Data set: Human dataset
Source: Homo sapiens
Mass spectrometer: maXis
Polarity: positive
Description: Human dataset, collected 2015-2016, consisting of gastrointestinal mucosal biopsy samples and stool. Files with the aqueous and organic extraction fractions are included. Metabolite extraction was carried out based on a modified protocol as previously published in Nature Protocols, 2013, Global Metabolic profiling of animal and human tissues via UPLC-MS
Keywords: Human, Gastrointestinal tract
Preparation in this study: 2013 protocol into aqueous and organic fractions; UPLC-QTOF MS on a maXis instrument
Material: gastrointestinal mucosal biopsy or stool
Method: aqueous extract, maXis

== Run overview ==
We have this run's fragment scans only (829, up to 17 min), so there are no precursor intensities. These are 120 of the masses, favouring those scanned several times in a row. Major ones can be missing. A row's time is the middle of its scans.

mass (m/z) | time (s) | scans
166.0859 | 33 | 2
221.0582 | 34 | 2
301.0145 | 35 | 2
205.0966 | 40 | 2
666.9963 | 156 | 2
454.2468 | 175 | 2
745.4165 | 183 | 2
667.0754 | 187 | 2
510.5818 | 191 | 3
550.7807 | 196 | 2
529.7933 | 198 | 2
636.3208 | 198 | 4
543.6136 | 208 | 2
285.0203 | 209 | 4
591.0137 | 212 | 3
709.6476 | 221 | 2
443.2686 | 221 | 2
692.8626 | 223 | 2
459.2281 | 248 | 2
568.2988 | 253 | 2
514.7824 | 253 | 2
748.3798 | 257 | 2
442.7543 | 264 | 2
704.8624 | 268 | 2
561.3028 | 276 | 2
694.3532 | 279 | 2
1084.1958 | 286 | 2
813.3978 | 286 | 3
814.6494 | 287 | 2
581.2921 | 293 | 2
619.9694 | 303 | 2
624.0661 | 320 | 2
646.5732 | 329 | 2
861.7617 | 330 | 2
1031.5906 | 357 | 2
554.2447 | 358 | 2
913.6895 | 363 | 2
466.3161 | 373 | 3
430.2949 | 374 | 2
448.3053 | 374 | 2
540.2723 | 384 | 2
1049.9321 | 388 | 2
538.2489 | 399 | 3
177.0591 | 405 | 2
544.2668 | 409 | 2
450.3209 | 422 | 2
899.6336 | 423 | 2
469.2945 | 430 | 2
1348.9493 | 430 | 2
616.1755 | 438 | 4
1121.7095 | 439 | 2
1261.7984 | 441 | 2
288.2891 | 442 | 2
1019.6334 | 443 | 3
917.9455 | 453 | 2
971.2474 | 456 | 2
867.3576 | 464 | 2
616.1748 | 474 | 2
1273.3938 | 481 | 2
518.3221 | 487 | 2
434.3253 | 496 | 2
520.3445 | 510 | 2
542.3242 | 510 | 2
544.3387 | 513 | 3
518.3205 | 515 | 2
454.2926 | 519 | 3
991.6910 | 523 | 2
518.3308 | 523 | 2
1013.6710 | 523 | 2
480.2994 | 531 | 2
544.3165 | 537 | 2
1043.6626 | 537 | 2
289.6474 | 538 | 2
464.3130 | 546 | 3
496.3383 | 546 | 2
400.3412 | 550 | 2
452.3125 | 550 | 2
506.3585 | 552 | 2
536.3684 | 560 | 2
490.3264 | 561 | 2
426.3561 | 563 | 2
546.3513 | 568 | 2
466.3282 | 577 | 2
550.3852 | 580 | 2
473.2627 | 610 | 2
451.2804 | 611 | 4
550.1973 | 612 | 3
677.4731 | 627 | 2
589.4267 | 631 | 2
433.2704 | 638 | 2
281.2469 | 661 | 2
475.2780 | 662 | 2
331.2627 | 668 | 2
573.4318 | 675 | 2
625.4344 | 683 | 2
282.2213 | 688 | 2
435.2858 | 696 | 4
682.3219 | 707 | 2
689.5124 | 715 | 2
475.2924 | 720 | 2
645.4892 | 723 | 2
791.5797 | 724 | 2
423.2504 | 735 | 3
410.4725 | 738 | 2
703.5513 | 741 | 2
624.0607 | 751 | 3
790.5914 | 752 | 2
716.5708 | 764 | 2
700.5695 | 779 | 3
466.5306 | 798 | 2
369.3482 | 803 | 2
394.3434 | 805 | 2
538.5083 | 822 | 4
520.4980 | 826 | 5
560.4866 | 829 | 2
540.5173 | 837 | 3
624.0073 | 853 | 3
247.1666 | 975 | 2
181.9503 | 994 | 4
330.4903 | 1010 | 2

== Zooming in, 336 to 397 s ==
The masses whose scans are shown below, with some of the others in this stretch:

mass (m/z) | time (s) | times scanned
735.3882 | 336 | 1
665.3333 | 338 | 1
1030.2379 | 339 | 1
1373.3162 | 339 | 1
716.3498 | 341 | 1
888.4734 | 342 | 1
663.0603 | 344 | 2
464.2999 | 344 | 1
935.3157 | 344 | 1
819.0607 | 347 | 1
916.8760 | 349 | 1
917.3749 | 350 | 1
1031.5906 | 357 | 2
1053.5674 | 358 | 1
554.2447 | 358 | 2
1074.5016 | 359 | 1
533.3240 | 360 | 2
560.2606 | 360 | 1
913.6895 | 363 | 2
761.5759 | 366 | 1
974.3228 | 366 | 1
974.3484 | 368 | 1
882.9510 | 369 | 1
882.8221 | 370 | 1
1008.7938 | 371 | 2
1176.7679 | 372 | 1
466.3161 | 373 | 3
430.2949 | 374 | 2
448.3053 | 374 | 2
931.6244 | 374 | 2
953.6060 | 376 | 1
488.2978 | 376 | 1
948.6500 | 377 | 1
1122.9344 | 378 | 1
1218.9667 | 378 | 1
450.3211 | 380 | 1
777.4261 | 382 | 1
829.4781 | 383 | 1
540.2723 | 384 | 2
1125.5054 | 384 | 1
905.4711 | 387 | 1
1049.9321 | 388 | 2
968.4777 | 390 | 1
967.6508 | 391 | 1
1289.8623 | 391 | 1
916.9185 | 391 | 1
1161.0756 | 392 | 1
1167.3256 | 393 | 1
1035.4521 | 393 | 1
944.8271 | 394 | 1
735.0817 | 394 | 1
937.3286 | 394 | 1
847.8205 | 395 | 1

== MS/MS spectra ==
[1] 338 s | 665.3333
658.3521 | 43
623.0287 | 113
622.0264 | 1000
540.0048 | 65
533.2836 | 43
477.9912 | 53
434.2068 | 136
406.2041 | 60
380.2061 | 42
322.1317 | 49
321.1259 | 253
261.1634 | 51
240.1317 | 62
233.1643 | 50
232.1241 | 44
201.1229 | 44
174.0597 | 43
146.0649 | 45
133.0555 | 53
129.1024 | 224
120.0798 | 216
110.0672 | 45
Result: By mass alone: 120.0798 C8H10N+. No formula scored well. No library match.

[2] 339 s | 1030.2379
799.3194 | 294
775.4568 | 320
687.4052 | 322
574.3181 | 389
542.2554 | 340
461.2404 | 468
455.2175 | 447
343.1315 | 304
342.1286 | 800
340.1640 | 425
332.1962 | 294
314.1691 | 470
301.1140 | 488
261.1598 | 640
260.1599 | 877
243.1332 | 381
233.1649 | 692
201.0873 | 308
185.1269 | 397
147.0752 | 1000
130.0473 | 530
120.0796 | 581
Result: By mass alone: 147.0752 C5H11N2O3+, 120.0796 C8H10N+. No formula scored well. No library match.

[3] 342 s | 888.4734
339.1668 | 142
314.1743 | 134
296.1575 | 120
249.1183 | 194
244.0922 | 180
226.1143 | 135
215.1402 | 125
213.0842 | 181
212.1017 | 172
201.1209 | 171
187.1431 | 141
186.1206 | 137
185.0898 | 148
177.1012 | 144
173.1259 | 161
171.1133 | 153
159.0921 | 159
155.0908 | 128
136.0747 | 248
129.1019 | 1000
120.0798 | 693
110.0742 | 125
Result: By mass alone: 120.0798 C8H10N+. No formula scored well. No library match.

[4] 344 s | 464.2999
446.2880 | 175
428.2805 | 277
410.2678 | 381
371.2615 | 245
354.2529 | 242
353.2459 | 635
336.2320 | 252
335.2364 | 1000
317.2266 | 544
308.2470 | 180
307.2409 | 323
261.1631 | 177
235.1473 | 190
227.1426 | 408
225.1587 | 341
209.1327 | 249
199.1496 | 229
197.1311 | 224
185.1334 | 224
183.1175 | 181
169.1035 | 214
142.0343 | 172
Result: Likely formula C26H41NO6 ([M+H]+, ion C26H42NO6+). (p = 0.90). Likely class: Steroids and steroid derivatives.
Structure candidates for C26H41NO6 [M+H]+, most likely first: 7-oxo-glycodeoxycholate, CC(CCC(=O)NCC(=O)O)C1CCC2C3C(=O)CC4CC(O)CCC4(C)C3CC(O)C12C: 49%; something else: 51%
Peaks: m/z 142.0343 C2H8NO6+; m/z 197.1311 C15H17+; m/z 209.1327 C16H17+; m/z 227.1426 C16H19O+; m/z 235.1473 C18H19+; m/z 307.2409 C23H31+; m/z 308.2470 C23H32+•; m/z 317.2266 C24H29+; m/z 335.2364 C24H31O+; m/z 336.2320 C23H30NO+; m/z 353.2459 C24H33O2+; m/z 354.2529 C24H34O2+•; m/z 410.2678 C26H36NO3+ (loss of 3 H2O); m/z 446.2880 C26H40NO5+ (loss of H2O)

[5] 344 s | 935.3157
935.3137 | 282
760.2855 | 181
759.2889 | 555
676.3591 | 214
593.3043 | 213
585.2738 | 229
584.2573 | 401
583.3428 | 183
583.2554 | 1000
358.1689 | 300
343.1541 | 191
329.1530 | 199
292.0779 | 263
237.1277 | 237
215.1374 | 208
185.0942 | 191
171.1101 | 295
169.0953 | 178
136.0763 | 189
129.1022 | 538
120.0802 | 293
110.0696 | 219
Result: By mass alone: 120.0802 C8H10N+. No formula scored well. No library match.

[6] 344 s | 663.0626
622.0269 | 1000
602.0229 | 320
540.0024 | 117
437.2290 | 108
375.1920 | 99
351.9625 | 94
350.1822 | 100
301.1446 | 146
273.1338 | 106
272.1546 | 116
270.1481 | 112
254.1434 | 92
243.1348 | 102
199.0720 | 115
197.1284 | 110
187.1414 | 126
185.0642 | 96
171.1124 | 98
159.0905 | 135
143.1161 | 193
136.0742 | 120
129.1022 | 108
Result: By mass alone: 159.0905 C10H11N2+. No formula scored well. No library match.

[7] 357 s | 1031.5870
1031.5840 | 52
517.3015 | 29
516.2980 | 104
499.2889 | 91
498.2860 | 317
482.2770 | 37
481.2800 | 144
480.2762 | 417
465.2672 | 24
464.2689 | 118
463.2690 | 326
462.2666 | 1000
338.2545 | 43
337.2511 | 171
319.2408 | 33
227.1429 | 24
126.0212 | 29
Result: Ion formula C52H91N2O14S2+; adduct and structure open. (p = 1.00) Likely class: Steroids and steroid derivatives.

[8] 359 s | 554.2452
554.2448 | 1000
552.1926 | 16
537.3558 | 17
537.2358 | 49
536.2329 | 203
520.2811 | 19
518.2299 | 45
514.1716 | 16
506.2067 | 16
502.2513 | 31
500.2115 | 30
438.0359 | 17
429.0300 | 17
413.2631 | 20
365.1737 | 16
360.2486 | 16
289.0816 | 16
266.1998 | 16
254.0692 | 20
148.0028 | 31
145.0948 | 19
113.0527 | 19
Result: Losses from the precursor: H2O to 536.2329, 3 H2O to 500.2115. No formula scored well. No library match.

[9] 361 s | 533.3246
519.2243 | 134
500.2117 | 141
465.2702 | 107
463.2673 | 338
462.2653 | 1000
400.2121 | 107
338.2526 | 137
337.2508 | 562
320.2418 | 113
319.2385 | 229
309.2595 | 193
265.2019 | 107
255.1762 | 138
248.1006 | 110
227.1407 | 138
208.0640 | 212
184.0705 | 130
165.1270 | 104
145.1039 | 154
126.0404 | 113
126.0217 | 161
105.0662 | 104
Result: [M+NH4]+ of C26H45NO7S; probably Taurocholic acid, CC(CCC(=O)NCCS(=O)(=O)O)C1CCC2C3C(O)CC4CC(O)CCC4(C)C3CC(O)C12C or a near isomer. (p = 0.76).
Peaks: m/z 105.0662 C3H9N2O2+; m/z 126.0217 C2H8NO3S+; m/z 145.1039 C8H17S+; m/z 165.1270 C11H17O+; m/z 208.0640 C7H14NO4S+; m/z 255.1762 C15H27OS+; m/z 265.2019 C16H27NO2+•; m/z 309.2595 C20H37S+; m/z 400.2121 C20H34NO5S+; m/z 462.2653 C26H40NO4S+

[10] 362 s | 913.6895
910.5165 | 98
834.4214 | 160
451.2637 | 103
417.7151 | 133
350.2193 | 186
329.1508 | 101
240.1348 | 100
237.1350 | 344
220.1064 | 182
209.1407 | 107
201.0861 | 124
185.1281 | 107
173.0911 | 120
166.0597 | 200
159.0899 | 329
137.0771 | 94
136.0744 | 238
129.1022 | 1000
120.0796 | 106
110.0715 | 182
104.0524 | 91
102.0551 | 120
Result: By mass alone: 173.0911 C7H13N2O3+, 120.0796 C8H10N+, 102.0551 C4H8NO2+. No formula scored well. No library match.

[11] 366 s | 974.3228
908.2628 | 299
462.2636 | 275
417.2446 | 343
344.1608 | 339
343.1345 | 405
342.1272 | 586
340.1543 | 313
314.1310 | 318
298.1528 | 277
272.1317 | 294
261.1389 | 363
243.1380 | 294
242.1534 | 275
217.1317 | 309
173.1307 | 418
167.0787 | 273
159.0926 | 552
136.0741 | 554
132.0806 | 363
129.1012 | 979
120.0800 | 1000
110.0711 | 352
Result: By mass alone: 132.0806 C9H10N+, 120.0800 C8H10N+. No formula scored well. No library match.

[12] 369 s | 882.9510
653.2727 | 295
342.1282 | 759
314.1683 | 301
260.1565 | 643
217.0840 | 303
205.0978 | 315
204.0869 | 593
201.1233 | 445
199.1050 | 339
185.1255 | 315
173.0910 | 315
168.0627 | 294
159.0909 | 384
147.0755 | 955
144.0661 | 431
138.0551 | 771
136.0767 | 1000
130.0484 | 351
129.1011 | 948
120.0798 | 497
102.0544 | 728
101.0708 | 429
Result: By mass alone: 173.0910 C7H13N2O3+, 159.0909 C10H11N2+, 147.0755 C5H11N2O3+, 138.0551 C7H8NO2+, 120.0798 C8H10N+, 102.0544 C4H8NO2+, 101.0708 C4H9N2O+. No formula scored well. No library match.

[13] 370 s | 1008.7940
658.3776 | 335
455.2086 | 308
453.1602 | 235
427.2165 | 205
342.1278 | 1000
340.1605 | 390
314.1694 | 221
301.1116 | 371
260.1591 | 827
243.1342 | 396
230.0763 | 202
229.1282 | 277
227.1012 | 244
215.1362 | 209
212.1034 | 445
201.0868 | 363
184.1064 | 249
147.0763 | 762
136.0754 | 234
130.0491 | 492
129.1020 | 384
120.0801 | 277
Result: By mass alone: 136.0754 C8H10NO+, 130.0491 C5H8NO3+, 120.0801 C8H10N+. No formula scored well. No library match.

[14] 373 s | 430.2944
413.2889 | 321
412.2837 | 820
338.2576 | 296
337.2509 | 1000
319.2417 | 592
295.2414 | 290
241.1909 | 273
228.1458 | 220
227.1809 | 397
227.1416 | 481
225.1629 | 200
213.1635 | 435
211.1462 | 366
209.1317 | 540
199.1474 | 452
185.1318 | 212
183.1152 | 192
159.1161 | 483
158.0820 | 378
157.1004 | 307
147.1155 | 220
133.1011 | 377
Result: Ion formula C26H40NO4+; adduct and structure open. (p = 1.00).
Peaks: m/z 133.1011 C10H13+; m/z 147.1155 C11H15+; m/z 157.1004 C12H13+; m/z 159.1161 C12H15+; m/z 183.1152 C14H15+; m/z 185.1318 C14H17+; m/z 199.1474 C15H19+; m/z 209.1317 C16H17+; m/z 211.1462 C16H19+; m/z 213.1635 C16H21+; m/z 225.1629 C17H21+; m/z 227.1416 C16H19O+; m/z 295.2414 C22H31+; m/z 319.2417 C24H31+; m/z 337.2509 C24H33O+ (loss of C2H7NO3); m/z 338.2576 C24H34O+•; m/z 412.2837 C26H38NO3+ (loss of H2O)

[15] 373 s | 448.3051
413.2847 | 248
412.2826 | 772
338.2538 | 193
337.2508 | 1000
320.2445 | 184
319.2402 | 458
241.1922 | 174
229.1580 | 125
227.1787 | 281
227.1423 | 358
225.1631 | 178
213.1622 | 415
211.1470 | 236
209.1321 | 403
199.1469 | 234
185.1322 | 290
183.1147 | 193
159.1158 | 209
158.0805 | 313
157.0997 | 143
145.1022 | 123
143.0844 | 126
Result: Ion formula C26H42NO5+; adduct and structure open. (p = 1.00). Likely class: Steroids and steroid derivatives.
Peaks: m/z 143.0844 C11H11+; m/z 157.0997 C12H13+; m/z 158.0805 C7H12NO3+; m/z 159.1158 C12H15+; m/z 185.1322 C14H17+; m/z 199.1469 C15H19+; m/z 209.1321 C16H17+; m/z 211.1470 C16H19+; m/z 213.1622 C16H21+; m/z 225.1631 C17H21+; m/z 227.1423 C16H19O+; m/z 227.1787 C17H23+; m/z 229.1580 C16H21O+; m/z 319.2402 C24H31+; m/z 337.2508 C24H33O+; m/z 412.2826 C26H38NO3+ (loss of 2 H2O)

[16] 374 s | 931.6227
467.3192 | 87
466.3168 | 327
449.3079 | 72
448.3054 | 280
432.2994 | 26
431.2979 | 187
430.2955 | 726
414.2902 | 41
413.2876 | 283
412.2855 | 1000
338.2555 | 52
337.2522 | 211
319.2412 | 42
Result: Ion formula C52H87N2O12+; adduct and structure open. (p = 1.00). Likely class: Steroids and steroid derivatives.
Peaks: m/z 319.2412 C24H31+; m/z 337.2522 C24H33O+; m/z 430.2955 C26H40NO4+; m/z 448.3054 C26H42NO5+

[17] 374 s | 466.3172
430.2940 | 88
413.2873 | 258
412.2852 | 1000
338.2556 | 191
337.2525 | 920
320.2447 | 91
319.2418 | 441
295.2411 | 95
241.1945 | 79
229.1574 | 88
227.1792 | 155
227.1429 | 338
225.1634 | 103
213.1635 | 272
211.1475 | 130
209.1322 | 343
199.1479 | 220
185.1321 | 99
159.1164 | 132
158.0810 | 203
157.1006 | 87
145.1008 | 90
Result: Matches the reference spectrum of glycocholic acid. Formula C26H43NO6, ion [M+H]+, structure CC(CCC(=O)NCC(=O)O)C1CCC2C3C(O)CC4CC(O)CCC4(C)C3CC(O)C12C.
Peaks: m/z 145.1008 C11H13+; m/z 157.1006 C12H13+; m/z 158.0810 C7H12NO3+ (piece *C(C)CCC(=O)NCC(=O)O); m/z 159.1164 C12H15+; m/z 185.1321 C14H17+; m/z 199.1479 C15H19+; m/z 209.1322 C16H17+; m/z 211.1475 C16H19+; m/z 213.1635 C16H21+; m/z 225.1634 C17H21+; m/z 227.1429 C16H19O+; m/z 227.1792 C17H23+; m/z 229.1574 C16H21O+; m/z 241.1945 C18H25+; m/z 319.2418 C24H31+; m/z 337.2525 C24H33O+; m/z 412.2852 C26H38NO3+ (loss of 3 H2O)

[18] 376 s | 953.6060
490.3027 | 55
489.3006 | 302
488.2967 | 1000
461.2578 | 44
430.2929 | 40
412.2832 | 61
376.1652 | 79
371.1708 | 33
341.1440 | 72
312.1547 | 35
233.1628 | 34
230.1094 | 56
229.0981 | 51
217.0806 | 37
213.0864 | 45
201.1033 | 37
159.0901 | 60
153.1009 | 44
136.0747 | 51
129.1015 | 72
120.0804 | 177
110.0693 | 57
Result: Appears at about the same time as scan 17, and the two masses fit one molecule, C26H43NO6, as [M+H]+ there and [2M+Na]+ here. The ion is then C52H86N2NaO12+.
Peaks: m/z 120.0804 C8H10N+; m/z 136.0747 C8H10NO+; m/z 153.1009 C8H13N2O+; m/z 159.0901 C10H11N2+; m/z 213.0864 C9H13N2O4+; m/z 412.2832 C26H38NO3+

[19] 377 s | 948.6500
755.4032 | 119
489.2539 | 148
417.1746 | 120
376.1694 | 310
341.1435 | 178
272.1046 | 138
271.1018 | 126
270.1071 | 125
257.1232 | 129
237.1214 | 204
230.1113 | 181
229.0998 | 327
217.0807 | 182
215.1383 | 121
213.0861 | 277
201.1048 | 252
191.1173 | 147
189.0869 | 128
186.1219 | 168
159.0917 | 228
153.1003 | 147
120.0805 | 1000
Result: Ion formula C52H90N3O12+; adduct and structure open. This ion alone may not settle the call. (p = 0.98).
Peaks: m/z 120.0805 C8H10N+; m/z 159.0917 C10H11N2+; m/z 189.0869 C7H13N2O4+; m/z 191.1173 C11H15N2O+; m/z 213.0861 C9H13N2O4+; m/z 215.1383 C10H19N2O3+; m/z 217.0807 C8H13N2O5+; m/z 229.0998 C18H13+; m/z 237.1214 C12H17N2O3+; m/z 257.1232 C9H21O8+; m/z 270.1071 C11H16N3O5+; m/z 271.1018 C9H19O9+; m/z 272.1046 C19H14NO+; m/z 341.1435 C13H25O10+; m/z 417.1746 C19H29O10+

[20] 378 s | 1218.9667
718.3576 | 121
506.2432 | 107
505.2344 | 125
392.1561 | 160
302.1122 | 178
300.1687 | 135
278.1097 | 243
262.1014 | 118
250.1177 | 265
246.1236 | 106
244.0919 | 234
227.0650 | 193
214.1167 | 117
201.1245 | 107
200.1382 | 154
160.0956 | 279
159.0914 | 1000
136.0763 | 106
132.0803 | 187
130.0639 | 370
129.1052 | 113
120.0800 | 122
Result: By mass alone: 159.0914 C10H11N2+, 132.0803 C9H10N+, 130.0639 C9H8N+, 120.0800 C8H10N+. No formula scored well. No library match.

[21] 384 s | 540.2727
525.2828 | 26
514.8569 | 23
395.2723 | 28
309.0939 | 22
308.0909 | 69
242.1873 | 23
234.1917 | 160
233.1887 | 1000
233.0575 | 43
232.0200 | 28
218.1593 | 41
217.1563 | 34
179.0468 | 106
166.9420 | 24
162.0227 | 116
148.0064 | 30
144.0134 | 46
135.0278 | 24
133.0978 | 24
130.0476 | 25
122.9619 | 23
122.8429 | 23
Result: Best ion formula, uncertain: C26H42N3O7S+. (p = 0.78).
Peaks: m/z 233.1887 C16H25O+; m/z 308.0909 C10H18N3O6S+

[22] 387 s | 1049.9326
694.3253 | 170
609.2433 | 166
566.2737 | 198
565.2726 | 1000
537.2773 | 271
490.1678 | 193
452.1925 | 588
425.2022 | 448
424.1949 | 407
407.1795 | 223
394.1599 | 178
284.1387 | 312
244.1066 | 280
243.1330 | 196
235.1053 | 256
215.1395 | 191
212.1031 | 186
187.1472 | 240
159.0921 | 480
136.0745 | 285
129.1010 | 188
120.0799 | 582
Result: By mass alone: 120.0799 C8H10N+. No formula scored well. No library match.

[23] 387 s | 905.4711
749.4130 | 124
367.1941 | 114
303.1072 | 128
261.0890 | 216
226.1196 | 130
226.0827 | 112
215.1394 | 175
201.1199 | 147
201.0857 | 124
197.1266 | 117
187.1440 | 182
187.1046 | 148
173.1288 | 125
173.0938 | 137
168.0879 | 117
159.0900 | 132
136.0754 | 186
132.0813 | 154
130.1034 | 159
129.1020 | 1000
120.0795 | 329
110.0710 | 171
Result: By mass alone: 136.0754 C8H10NO+, 120.0795 C8H10N+. No formula scored well. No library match.

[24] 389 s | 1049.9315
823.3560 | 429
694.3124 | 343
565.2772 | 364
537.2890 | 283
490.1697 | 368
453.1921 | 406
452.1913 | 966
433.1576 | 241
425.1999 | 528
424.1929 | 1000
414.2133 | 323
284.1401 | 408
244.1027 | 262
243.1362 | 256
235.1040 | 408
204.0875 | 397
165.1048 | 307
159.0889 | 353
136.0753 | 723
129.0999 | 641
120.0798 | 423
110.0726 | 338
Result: By mass alone: 136.0753 C8H10NO+, 120.0798 C8H10N+. No formula scored well. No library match.

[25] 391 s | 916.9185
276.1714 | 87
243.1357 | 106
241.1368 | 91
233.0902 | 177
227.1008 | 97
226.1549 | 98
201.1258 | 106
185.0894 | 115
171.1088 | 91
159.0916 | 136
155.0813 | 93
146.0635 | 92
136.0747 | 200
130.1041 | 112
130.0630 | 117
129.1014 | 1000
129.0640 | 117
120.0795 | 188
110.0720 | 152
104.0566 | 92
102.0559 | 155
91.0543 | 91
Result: By mass alone: 120.0795 C8H10N+, 91.0543 C7H7+. No formula scored well. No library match.

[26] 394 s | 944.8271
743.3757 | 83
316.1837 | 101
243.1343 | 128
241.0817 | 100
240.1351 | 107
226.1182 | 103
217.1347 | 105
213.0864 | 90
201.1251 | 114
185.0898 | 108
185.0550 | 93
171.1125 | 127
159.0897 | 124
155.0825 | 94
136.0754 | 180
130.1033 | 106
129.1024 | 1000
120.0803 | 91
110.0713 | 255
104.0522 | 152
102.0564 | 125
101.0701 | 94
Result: By mass alone: 136.0754 C8H10NO+, 120.0803 C8H10N+, 101.0701 C4H9N2O+. No formula scored well. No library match.

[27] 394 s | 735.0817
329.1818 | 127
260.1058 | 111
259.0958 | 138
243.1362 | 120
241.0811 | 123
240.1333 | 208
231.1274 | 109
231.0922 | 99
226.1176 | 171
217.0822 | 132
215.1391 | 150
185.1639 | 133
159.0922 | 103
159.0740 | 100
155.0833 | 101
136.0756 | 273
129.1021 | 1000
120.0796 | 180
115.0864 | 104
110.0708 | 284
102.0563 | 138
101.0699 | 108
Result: By mass alone: 136.0756 C8H10NO+, 120.0796 C8H10N+, 115.0864 C5H11N2O+, 101.0699 C4H9N2O+. No formula scored well. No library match.

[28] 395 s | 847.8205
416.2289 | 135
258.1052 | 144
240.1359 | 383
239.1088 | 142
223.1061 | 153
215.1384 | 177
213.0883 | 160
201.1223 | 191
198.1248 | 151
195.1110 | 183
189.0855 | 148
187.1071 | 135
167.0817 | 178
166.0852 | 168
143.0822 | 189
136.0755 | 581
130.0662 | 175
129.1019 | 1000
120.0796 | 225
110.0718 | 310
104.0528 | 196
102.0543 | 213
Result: By mass alone: 136.0755 C8H10NO+, 120.0796 C8H10N+, 102.0543 C4H8NO2+. No formula scored well. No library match.

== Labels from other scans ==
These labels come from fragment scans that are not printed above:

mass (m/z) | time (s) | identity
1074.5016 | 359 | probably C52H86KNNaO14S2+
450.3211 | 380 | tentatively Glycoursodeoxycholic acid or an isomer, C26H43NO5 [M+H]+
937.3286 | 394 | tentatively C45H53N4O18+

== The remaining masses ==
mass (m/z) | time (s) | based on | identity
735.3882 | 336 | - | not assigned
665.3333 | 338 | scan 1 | not assigned
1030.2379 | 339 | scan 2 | not assigned
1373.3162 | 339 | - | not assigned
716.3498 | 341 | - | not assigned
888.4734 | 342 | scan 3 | not assigned
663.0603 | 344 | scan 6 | not assigned
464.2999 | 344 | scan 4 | probably C26H41NO6 [M+H]+
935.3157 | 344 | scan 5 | not assigned
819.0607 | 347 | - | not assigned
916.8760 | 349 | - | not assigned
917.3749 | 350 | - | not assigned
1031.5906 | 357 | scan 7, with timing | probably [2M+H]+ of the molecule that gives 533.3240 (likely Taurocholic acid or an isomer)
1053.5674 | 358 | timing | probably [2M+Na]+ of the molecule that gives 533.3240 (likely Taurocholic acid or an isomer)
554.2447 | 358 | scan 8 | not assigned
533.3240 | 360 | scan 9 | likely Taurocholic acid or an isomer, C26H45NO7S [M+NH4]+
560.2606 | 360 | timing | probably [M+2Na-H]+ of the molecule that gives 533.3240 (likely Taurocholic acid or an isomer)
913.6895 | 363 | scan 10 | not assigned
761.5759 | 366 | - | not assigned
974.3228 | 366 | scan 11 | not assigned
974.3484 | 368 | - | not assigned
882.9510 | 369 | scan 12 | not assigned
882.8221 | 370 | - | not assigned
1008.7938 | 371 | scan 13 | not assigned
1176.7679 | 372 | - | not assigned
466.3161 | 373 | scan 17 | putatively glycocholic acid, C26H43NO6 [M+H]+
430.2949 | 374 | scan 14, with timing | probably [M+H-2H2O]+ of the molecule that gives 466.3161 (putatively glycocholic acid)
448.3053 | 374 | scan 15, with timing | probably [M+H-H2O]+ of the molecule that gives 466.3161 (putatively glycocholic acid)
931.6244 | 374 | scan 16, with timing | probably [2M+H]+ of the molecule that gives 466.3161 (putatively glycocholic acid)
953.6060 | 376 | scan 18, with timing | probably [2M+Na]+ of the molecule that gives 466.3161 (putatively glycocholic acid)
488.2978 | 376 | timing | probably [M+Na]+ of the molecule that gives 466.3161 (putatively glycocholic acid)
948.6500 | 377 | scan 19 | probably C52H90N3O12+
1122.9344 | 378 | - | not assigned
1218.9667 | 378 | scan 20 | not assigned
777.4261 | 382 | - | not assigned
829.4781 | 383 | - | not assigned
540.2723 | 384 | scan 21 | tentatively C26H42N3O7S+
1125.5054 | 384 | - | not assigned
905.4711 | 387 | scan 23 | not assigned
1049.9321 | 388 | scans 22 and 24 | not assigned
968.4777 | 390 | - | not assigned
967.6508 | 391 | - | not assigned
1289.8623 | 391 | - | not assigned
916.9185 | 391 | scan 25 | not assigned
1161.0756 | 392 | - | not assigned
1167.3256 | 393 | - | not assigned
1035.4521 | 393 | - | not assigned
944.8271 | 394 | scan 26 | not assigned
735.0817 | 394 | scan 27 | not assigned
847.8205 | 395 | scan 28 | not assigned

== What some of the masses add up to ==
- At 360 s, 4 masses probably come from one molecule, likely Taurocholic acid or an isomer (C26H45NO7S): 533.3240 [M+NH4]+, 560.2606 [M+2Na-H]+, 1031.5906 [2M+H]+ and 1053.5674 [2M+Na]+.
- At 373 s, 6 masses probably come from one molecule, putatively glycocholic acid (C26H43NO6): 466.3161 [M+H]+, 488.2978 [M+Na]+, 448.3053 [M+H-H2O]+, 430.2949 [M+H-2H2O]+, 931.6244 [2M+H]+ and 953.6060 [2M+Na]+.